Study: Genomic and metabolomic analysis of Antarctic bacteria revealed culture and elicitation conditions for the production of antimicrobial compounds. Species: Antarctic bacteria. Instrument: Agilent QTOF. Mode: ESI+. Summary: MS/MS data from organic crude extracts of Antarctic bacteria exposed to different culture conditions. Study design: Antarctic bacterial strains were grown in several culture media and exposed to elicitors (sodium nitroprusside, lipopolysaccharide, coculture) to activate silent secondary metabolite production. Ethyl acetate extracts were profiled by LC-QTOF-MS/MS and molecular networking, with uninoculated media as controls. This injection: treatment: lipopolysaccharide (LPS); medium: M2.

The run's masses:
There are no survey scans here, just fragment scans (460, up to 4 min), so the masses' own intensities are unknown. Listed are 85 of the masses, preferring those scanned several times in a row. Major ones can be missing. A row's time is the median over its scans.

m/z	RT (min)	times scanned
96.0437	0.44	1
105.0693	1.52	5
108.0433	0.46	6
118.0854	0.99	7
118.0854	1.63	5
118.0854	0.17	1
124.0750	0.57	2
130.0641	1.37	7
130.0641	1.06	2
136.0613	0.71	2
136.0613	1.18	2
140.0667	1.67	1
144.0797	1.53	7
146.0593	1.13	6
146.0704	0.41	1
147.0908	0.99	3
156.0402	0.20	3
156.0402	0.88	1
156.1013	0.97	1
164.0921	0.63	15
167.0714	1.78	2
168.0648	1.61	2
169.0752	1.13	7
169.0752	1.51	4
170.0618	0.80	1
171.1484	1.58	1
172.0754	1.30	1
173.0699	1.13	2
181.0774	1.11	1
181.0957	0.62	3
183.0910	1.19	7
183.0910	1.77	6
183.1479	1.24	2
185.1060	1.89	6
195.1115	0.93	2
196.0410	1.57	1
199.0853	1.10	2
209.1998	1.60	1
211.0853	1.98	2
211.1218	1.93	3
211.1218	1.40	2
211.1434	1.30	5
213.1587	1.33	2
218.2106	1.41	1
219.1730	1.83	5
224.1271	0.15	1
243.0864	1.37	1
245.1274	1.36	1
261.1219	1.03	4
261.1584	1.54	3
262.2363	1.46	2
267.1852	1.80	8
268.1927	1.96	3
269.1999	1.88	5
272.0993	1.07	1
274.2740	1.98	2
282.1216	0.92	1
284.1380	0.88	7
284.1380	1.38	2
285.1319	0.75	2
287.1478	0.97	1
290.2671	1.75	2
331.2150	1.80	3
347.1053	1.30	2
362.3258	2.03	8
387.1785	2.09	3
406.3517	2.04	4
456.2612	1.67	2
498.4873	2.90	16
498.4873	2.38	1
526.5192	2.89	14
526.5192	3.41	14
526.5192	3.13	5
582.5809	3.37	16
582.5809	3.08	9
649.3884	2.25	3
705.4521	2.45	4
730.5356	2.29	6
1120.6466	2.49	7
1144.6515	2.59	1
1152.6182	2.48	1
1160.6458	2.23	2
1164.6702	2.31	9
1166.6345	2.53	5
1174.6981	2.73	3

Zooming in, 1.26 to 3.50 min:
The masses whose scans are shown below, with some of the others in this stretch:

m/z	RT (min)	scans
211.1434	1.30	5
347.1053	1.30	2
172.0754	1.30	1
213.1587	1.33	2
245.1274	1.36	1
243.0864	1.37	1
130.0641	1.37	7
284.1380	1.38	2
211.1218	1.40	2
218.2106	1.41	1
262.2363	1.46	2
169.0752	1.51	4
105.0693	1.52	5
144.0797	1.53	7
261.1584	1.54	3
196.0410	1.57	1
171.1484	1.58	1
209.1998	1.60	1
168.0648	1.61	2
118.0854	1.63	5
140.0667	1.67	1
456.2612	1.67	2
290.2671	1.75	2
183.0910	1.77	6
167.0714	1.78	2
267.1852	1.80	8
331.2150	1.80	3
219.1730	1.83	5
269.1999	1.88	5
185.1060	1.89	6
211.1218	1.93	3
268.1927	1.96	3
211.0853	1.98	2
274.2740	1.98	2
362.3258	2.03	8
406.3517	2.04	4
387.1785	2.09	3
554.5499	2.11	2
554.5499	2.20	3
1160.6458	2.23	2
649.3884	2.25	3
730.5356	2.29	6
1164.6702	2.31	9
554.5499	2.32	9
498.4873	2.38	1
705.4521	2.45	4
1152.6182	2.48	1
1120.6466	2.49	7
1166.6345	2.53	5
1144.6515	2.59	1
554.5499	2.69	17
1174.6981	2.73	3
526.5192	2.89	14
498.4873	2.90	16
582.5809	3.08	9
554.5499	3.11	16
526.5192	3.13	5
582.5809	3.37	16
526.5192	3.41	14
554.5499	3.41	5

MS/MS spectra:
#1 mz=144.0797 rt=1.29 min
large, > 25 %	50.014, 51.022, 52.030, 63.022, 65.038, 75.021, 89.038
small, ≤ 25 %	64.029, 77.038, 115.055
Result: Tentative: 2-Methylquinoline (C10H9N, [M+H]+), Cc1ccc2ccccc2n1, or a close isomer.
Peak formulas, by exact mass:
- 115.055 = C9H7+ loss of CH3N
- 89.038 = C7H5+ loss of C3H5N
- 77.038 = C6H5+ loss of C4H5N
- 65.038 = C5H5+ loss of C5H5N
- 63.022 = C5H3+ loss of C5H7N
- 51.022 = C4H3+ loss of C6H7N

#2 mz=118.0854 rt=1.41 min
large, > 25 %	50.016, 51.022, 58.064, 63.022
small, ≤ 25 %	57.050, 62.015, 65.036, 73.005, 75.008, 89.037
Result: Ion formula C5H12NO2+; adduct and structure open. This scan alone may not settle the call. (p = 0.97).
Peak formulas, by exact mass:
- 58.064 = C3H8N+ loss of C2H4O2
- 51.022 = C4H3+

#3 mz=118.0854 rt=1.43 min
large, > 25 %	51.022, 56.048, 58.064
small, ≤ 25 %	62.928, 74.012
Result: Ion formula C5H12NO2+; adduct and structure open. (p = 0.99).
Peak formulas, by exact mass:
- 58.064 = C3H8N+ loss of C2H4O2
- 56.048 = C3H6N+ loss of C2H6O2
- 51.022 = C4H3+

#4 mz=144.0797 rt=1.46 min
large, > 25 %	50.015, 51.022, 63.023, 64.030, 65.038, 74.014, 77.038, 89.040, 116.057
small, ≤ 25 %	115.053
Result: Ion formula C10H10N+; adduct and structure open. (p = 1.00).
Peak formulas, by exact mass:
- 115.053 = C9H7+ loss of CH3N
- 89.040 = C7H5+ loss of C3H5N
- 77.038 = C6H5+ loss of C4H5N
- 65.038 = C5H5+ loss of C5H5N
- 63.023 = C5H3+ loss of C5H7N
- 51.022 = C4H3+ loss of C6H7N

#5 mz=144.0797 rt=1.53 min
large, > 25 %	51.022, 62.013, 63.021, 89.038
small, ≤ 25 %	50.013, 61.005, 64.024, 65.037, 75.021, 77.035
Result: Ion formula C10H10N+; adduct and structure open. This scan alone may not settle the call. (p = 0.98).
Peak formulas, by exact mass:
- 89.038 = C7H5+ loss of C3H5N
- 65.037 = C5H5+ loss of C5H5N
- 51.022 = C4H3+ loss of C6H7N

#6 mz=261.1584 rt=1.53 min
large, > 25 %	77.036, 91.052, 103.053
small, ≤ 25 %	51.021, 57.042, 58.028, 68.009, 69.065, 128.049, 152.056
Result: Best ion formula, uncertain: C15H21N2O2+. This scan alone may not settle the call. Much of the strong signal is not assigned to this ion.

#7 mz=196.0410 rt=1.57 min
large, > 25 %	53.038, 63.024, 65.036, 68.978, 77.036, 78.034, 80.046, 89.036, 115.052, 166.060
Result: Formula candidates: C9H10NO2S+, score 0.43. By mass alone: 78.034 C5H4N+.

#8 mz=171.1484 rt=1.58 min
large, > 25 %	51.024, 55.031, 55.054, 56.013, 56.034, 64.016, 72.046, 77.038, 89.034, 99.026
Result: Ion formula C9H19N2O+; adduct and structure open. This scan alone may not settle the call. Much of the strong signal is not assigned to this ion.

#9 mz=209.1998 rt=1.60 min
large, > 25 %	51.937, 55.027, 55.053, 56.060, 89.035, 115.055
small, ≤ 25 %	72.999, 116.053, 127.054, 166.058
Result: Best ion formula, uncertain: C13H25N2+. This scan alone may not settle the call. Much of the strong signal is not assigned to this ion.

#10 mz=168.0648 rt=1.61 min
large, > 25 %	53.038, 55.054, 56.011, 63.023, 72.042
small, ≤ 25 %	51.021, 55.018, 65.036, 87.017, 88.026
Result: Likely formula C8H9NO3 ([M+H]+, ion C8H10NO3+). (p = 0.83).
Peak formulas, by exact mass:
- 63.023 = C5H3+ loss of C3H7NO3
- 56.011 = C2H2NO+ loss of C6H8O2
- 55.054 = C4H7+ loss of C4H3NO3
- 55.018 = C3H3O+ loss of C5H7NO2
- 53.038 = C4H5+ loss of C4H5NO3

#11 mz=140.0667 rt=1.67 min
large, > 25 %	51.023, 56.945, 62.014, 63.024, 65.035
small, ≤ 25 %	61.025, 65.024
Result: Best ion formula, uncertain: C5H11NNaO2+. Another ion of the same compound would help confirm this. (p = 0.69).
Peak formulas, by exact mass:
- 63.024 = C5H3+
- 51.023 = C4H3+

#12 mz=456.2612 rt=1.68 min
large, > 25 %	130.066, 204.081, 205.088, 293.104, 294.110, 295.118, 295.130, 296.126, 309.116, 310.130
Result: No confident match or formula.

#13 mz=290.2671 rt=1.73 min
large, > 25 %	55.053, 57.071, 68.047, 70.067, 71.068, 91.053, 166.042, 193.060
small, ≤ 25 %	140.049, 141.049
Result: Ion formula C16H36NO3+; adduct and structure open. This scan alone may not settle the call. Much of the strong signal is not assigned to this ion.

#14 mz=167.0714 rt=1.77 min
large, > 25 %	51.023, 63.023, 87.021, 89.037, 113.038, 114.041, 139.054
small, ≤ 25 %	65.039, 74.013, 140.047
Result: By mass alone: 65.039 C5H5+, 51.023 C4H3+.

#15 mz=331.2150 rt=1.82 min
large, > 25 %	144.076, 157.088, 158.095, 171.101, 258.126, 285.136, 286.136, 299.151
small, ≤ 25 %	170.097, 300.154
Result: Tentatively CN1C(=CC2=[N+](C)c3ccccc3C2(C)C)C(C)(C)c2ccccc21 (C23H27N2, [M]+). Much of the strong signal is not assigned to this ion.

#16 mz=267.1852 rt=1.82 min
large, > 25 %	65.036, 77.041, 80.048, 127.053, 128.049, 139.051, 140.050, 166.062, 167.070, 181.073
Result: Reads as calcium adduct ion (CaC14H29NO+). (p = 0.55)

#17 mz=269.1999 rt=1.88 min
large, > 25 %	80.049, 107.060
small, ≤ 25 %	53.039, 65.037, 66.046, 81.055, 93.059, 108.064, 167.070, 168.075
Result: Likely 6PPD, CC(C)CC(C)Nc1ccc(Nc2ccccc2)cc1 (C18H24N2, [M+H]+). (p = 0.87).
Peak formulas, by exact mass:
- 107.060 = C6H7N2+ loss of C12H18
- 80.049 = C5H6N+ loss of C13H19N
- 65.037 = C5H5+
- 53.039 = C4H5+
Candidates for C18H24N2 [M+H]+, with the chance of each:
- 6PPD, CC(C)CC(C)Nc1ccc(Nc2ccccc2)cc1 (87%)
- 4-N-hexan-2-yl-1-N-phenylbenzene-1,4-diamine, CCCCC(C)Nc1ccc(Nc2ccccc2)cc1 (4%)
- not listed (9%)

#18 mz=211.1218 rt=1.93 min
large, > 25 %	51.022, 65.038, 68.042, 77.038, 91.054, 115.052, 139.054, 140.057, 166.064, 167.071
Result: Likely formula C14H14N2 ([M+H]+, ion C14H15N2+). (p = 0.86).
Peak formulas, by exact mass:
- 166.064 = C12H8N+ loss of C2H7N
- 139.054 = C11H7+ loss of C3H8N2
- 115.052 = C9H7+ loss of C5H8N2
- 91.054 = C7H7+ loss of C7H8N2
- 77.038 = C6H5+ loss of C8H10N2
- 65.038 = C5H5+ loss of C9H10N2
- 51.022 = C4H3+ loss of C10H12N2
Candidates for C14H14N2 [M+H]+, with the chance of each:
- N,N-diphenylaziridin-1-amine, c1ccc(N(c2ccccc2)N2CC2)cc1 (7%)
- 2-ethenyl-1,1-diphenylhydrazine, C=CNN(c1ccccc1)c1ccccc1 (5%)
- not listed (88%)

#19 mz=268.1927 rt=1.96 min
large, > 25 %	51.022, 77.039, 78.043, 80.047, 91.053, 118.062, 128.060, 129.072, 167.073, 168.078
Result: By mass alone: 77.039 C6H5+.

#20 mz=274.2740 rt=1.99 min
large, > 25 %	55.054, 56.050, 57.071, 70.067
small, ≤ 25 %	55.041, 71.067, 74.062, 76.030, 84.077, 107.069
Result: Ion formula C16H36NO2+; adduct and structure open. This scan alone may not settle the call. Much of the strong signal is not assigned to this ion.

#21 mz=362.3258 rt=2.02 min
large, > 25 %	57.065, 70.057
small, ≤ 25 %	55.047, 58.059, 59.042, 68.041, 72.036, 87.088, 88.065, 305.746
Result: Ion formula C20H44NO4+; adduct and structure open. This scan alone may not settle the call. Much of the strong signal is not assigned to this ion.

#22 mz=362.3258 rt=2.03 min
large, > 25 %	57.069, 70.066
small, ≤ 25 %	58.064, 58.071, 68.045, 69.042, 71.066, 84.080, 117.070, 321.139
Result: Likely formula C20H43NO4 ([M+H]+, ion C20H44NO4+). (p = 0.81). Class: Organonitrogen compounds.
Peak formulas, by exact mass:
- 117.070 = C9H9+
- 84.080 = C5H10N+
- 70.066 = C4H8N+
- 58.064 = C3H8N+
- 57.069 = C4H9+

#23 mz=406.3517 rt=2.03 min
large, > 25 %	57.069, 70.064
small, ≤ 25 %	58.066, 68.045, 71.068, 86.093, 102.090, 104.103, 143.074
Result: Best ion formula, uncertain: C22H48NO5+. (p = 0.54).
Peak formulas, by exact mass:
- 102.090 = C5H12NO+
- 70.064 = C4H8N+
- 58.066 = C3H8N+
- 57.069 = C4H9+
Candidates for C22H47NO5 [M+H]+, with the chance of each:
- CCCCCCCCCCCCN(CCO)CCOCCOCCOCCO (32%)
- not listed (68%)

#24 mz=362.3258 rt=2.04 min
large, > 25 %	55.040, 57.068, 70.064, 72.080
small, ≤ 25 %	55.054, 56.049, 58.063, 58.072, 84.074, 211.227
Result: Likely formula C20H43NO4 ([M+H]+, ion C20H44NO4+). (p = 0.89).
Peak formulas, by exact mass:
- 72.080 = C4H10N+
- 70.064 = C4H8N+
- 56.049 = C3H6N+
- 55.054 = C4H7+
Candidates for C20H43NO4 [M+H]+, with the chance of each:
- CCCCCCCCCCCCN(CCOCCO)CCOCCO (22%)
- CCCCCCCCCCCCOCCOCCN(CCO)CCO (in silico) (5%)
- not listed (73%)

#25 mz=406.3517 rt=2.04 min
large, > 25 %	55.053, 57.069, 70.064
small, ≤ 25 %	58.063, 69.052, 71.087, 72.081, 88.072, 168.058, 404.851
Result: Best ion formula, uncertain: C22H48NO5+. (p = 0.54).
Peak formulas, by exact mass:
- 72.081 = C4H10N+
- 71.087 = C5H11+
- 70.064 = C4H8N+
- 58.063 = C3H8N+
- 57.069 = C4H9+
- 55.053 = C4H7+
Candidates for C22H47NO5 [M+H]+, with the chance of each:
- CCCCCCCCCCCCN(CCO)CCOCCOCCOCCO (32%)
- not listed (68%)

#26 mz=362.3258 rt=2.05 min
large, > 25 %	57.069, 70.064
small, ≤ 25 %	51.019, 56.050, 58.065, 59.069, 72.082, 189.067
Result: Best ion formula, uncertain: C20H44NO4+. (p = 0.57).
Peak formulas, by exact mass:
- 72.082 = C4H10N+
- 70.064 = C4H8N+
- 58.065 = C3H8N+
- 57.069 = C4H9+
- 56.050 = C3H6N+
Candidates for C20H43NO4 [M+H]+, with the chance of each:
- CCCCCCCCCCCCN(CCOCCO)CCOCCO (13%)
- not listed (87%)

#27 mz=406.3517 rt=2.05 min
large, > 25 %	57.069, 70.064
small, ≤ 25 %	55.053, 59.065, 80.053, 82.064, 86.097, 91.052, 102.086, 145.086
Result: Best ion formula, uncertain: C22H48NO5+. (p = 0.54).
Peak formulas, by exact mass:
- 145.086 = C7H13O3+
- 86.097 = C5H12N+
- 82.064 = C5H8N+
- 70.064 = C4H8N+
- 57.069 = C4H9+
- 55.053 = C4H7+
Candidates for C22H47NO5 [M+H]+, with the chance of each:
- CCCCCCCCCCCCN(CCO)CCOCCOCCOCCO (32%)
- not listed (68%)

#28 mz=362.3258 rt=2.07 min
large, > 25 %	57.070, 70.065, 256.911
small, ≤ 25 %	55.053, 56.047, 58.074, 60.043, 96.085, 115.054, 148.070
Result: Best ion formula, uncertain: C20H44NO4+. (p = 0.83).
Peak formulas, by exact mass:
- 70.065 = C4H8N+
- 60.043 = C2H6NO+
- 57.070 = C4H9+
- 55.053 = C4H7+

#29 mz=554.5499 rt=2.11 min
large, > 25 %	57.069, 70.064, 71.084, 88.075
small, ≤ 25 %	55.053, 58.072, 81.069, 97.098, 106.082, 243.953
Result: Best ion formula, uncertain: C35H72NO3+. (p = 0.88).
Peak formulas, by exact mass:
- 81.069 = C6H9+
- 71.084 = C5H11+
- 57.069 = C4H9+
- 55.053 = C4H7+

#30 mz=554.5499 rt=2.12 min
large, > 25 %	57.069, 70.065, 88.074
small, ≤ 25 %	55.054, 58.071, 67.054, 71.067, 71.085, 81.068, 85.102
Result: Best ion formula, uncertain: C35H72NO3+. (p = 0.88).
Peak formulas, by exact mass:
- 85.102 = C6H13+
- 71.085 = C5H11+
- 67.054 = C5H7+
- 57.069 = C4H9+
- 55.054 = C4H7+

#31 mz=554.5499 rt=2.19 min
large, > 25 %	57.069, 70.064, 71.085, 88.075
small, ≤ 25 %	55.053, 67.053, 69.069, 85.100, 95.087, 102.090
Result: Best ion formula, uncertain: C35H72NO3+. (p = 0.88).
Peak formulas, by exact mass:
- 85.100 = C6H13+
- 71.085 = C5H11+
- 69.069 = C5H9+
- 67.053 = C5H7+
- 57.069 = C4H9+
- 55.053 = C4H7+

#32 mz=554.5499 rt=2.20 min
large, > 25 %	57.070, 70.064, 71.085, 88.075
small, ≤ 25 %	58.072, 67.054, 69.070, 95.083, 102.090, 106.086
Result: Best ion formula, uncertain: C35H72NO3+. (p = 0.88).
Peak formulas, by exact mass:
- 71.085 = C5H11+
- 69.070 = C5H9+
- 67.054 = C5H7+
- 57.070 = C4H9+

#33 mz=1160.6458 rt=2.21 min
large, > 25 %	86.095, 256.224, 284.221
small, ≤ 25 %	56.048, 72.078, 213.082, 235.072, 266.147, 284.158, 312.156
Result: By mass alone: 86.095 C5H12N+, 56.048 C3H6N+. Often a marker: 86.095 (leucine or isoleucine immonium); isomers are possible.

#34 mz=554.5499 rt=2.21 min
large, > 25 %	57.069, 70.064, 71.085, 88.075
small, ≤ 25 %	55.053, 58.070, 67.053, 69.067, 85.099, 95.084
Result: Best ion formula, uncertain: C35H72NO3+. (p = 0.88).
Peak formulas, by exact mass:
- 95.084 = C7H11+
- 71.085 = C5H11+
- 67.053 = C5H7+
- 57.069 = C4H9+
- 55.053 = C4H7+

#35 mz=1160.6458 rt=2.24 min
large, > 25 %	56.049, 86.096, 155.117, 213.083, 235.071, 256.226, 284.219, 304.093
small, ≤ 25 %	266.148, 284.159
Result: By mass alone: 86.096 C5H12N+, 56.049 C3H6N+. Often a marker: 86.096 (leucine or isoleucine immonium); isomers are possible.

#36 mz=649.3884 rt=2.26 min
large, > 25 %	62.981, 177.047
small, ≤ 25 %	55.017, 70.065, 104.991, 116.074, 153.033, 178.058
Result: By mass alone: 70.065 C4H8N+, 55.017 C3H3O+. Often a marker: 70.065 (proline immonium); isomers are possible.

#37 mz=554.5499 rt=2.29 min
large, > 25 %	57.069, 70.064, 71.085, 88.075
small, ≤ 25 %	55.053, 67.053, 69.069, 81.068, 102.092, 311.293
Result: Best ion formula, uncertain: C35H72NO3+. (p = 0.88).
Peak formulas, by exact mass:
- 311.293 = C20H39O2+
- 81.068 = C6H9+
- 71.085 = C5H11+
- 69.069 = C5H9+
- 67.053 = C5H7+
- 57.069 = C4H9+
- 55.053 = C4H7+

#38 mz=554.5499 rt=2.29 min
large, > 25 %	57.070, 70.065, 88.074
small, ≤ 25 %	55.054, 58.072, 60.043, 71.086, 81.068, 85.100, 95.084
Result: Best ion formula, uncertain: C35H72NO3+. (p = 0.88).
Peak formulas, by exact mass:
- 95.084 = C7H11+
- 85.100 = C6H13+
- 81.068 = C6H9+
- 71.086 = C5H11+
- 57.070 = C4H9+
- 55.054 = C4H7+

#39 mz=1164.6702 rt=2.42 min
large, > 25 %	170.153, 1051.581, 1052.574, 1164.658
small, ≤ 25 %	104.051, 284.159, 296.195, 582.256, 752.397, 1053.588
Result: No confident match or formula.

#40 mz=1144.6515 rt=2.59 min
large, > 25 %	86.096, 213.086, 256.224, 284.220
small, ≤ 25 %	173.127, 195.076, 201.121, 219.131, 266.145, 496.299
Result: By mass alone: 86.096 C5H12N+. Often a marker: 86.096 (leucine or isoleucine immonium); isomers are possible.

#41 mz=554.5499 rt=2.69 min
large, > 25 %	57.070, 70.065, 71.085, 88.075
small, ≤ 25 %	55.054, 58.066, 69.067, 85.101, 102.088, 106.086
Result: Best ion formula, uncertain: C35H72NO3+. (p = 0.88).
Peak formulas, by exact mass:
- 85.101 = C6H13+
- 71.085 = C5H11+
- 57.070 = C4H9+
- 55.054 = C4H7+

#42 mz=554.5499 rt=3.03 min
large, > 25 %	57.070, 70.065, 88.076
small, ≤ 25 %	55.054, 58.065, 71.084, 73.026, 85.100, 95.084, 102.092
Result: Best ion formula, uncertain: C35H72NO3+. (p = 0.88).
Peak formulas, by exact mass:
- 95.084 = C7H11+
- 85.100 = C6H13+
- 71.084 = C5H11+
- 57.070 = C4H9+
- 55.054 = C4H7+

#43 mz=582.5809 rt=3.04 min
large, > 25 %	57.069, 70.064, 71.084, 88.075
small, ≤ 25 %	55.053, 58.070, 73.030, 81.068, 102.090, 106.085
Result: Formula candidates: C37H76NO3+, score 0.77. The first would be C37H75NO3 as [M+H]+. Under C37H76NO3+: assigned ions: 106.085 C4H12NO2+, 102.090 C5H12NO+, 88.075 C4H10NO+, 71.084 C5H11+, 70.064 C4H8N+, 57.069 C4H9+, 55.053 C4H7+.

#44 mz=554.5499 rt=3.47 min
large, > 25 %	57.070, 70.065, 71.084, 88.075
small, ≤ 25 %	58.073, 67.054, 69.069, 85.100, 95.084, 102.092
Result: Best ion formula, uncertain: C35H72NO3+. (p = 0.88).
Peak formulas, by exact mass:
- 95.084 = C7H11+
- 85.100 = C6H13+
- 71.084 = C5H11+
- 69.069 = C5H9+
- 67.054 = C5H7+
- 57.070 = C4H9+

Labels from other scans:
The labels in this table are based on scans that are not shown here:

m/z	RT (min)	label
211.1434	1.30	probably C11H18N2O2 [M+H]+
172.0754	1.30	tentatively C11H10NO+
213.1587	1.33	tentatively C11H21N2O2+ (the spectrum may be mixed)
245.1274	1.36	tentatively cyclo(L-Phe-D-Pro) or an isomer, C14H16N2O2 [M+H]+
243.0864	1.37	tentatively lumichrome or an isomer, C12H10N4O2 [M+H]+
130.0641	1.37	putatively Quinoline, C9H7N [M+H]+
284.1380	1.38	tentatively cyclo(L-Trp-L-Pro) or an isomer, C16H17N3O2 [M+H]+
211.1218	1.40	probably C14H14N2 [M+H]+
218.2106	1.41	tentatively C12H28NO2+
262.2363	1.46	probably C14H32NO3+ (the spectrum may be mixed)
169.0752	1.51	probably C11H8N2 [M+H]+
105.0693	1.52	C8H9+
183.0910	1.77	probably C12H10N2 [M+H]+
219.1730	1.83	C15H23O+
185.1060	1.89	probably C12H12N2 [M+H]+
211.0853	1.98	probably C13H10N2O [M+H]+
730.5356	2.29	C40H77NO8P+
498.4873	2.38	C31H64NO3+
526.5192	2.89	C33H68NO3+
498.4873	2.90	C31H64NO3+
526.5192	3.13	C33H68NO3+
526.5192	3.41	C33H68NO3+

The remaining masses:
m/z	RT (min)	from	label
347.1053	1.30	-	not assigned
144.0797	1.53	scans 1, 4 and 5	tentatively 2-Methylquinoline or an isomer, C10H9N [M+H]+
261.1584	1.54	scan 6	tentatively C15H21N2O2+ (the spectrum may be mixed)
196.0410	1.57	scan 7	not assigned
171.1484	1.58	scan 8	probably C9H19N2O+ (the spectrum may be mixed)
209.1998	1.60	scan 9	tentatively C13H25N2+ (the spectrum may be mixed)
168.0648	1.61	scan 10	probably C8H9NO3 [M+H]+
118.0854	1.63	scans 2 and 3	probably C5H12NO2+
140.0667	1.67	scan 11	tentatively C5H11NNaO2+
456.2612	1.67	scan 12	not assigned
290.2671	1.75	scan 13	probably C16H36NO3+ (the spectrum may be mixed)
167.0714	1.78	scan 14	not assigned
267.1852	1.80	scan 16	probably a calcium adduct ion
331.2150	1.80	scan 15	tentatively CN1C(=CC2=[N+](C)c3ccccc3C2(C)C)C(C)(C)c2ccccc21, C23H27N2 [M]+ (the spectrum may be mixed), usually a lab contaminant
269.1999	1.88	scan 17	likely 6PPD, C18H24N2 [M+H]+, usually a lab contaminant
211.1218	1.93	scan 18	probably C14H14N2 [M+H]+
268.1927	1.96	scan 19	not assigned
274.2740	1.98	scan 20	probably C16H36NO2+ (the spectrum may be mixed)
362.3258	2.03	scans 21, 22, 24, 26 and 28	probably C20H43NO4 [M+H]+
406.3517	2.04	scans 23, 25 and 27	tentatively C22H48NO5+
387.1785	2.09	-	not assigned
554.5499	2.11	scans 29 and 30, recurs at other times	tentatively C35H72NO3+ (perhaps background, or a peak's tail)
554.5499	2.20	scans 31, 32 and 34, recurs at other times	tentatively C35H72NO3+ (perhaps background, or a peak's tail)
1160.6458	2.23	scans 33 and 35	not assigned
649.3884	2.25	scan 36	not assigned
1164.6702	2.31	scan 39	not assigned
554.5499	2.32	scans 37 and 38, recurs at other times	tentatively C35H72NO3+ (perhaps background, or a peak's tail)
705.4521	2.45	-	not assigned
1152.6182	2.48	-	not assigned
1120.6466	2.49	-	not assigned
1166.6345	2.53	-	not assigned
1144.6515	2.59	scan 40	not assigned
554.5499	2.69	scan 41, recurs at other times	tentatively C35H72NO3+ (perhaps background, or a peak's tail)
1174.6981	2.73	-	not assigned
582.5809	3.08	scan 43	not assigned
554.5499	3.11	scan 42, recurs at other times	tentatively C35H72NO3+ (perhaps background, or a peak's tail)
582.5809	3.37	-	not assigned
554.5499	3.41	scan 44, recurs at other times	tentatively C35H72NO3+ (perhaps background, or a peak's tail)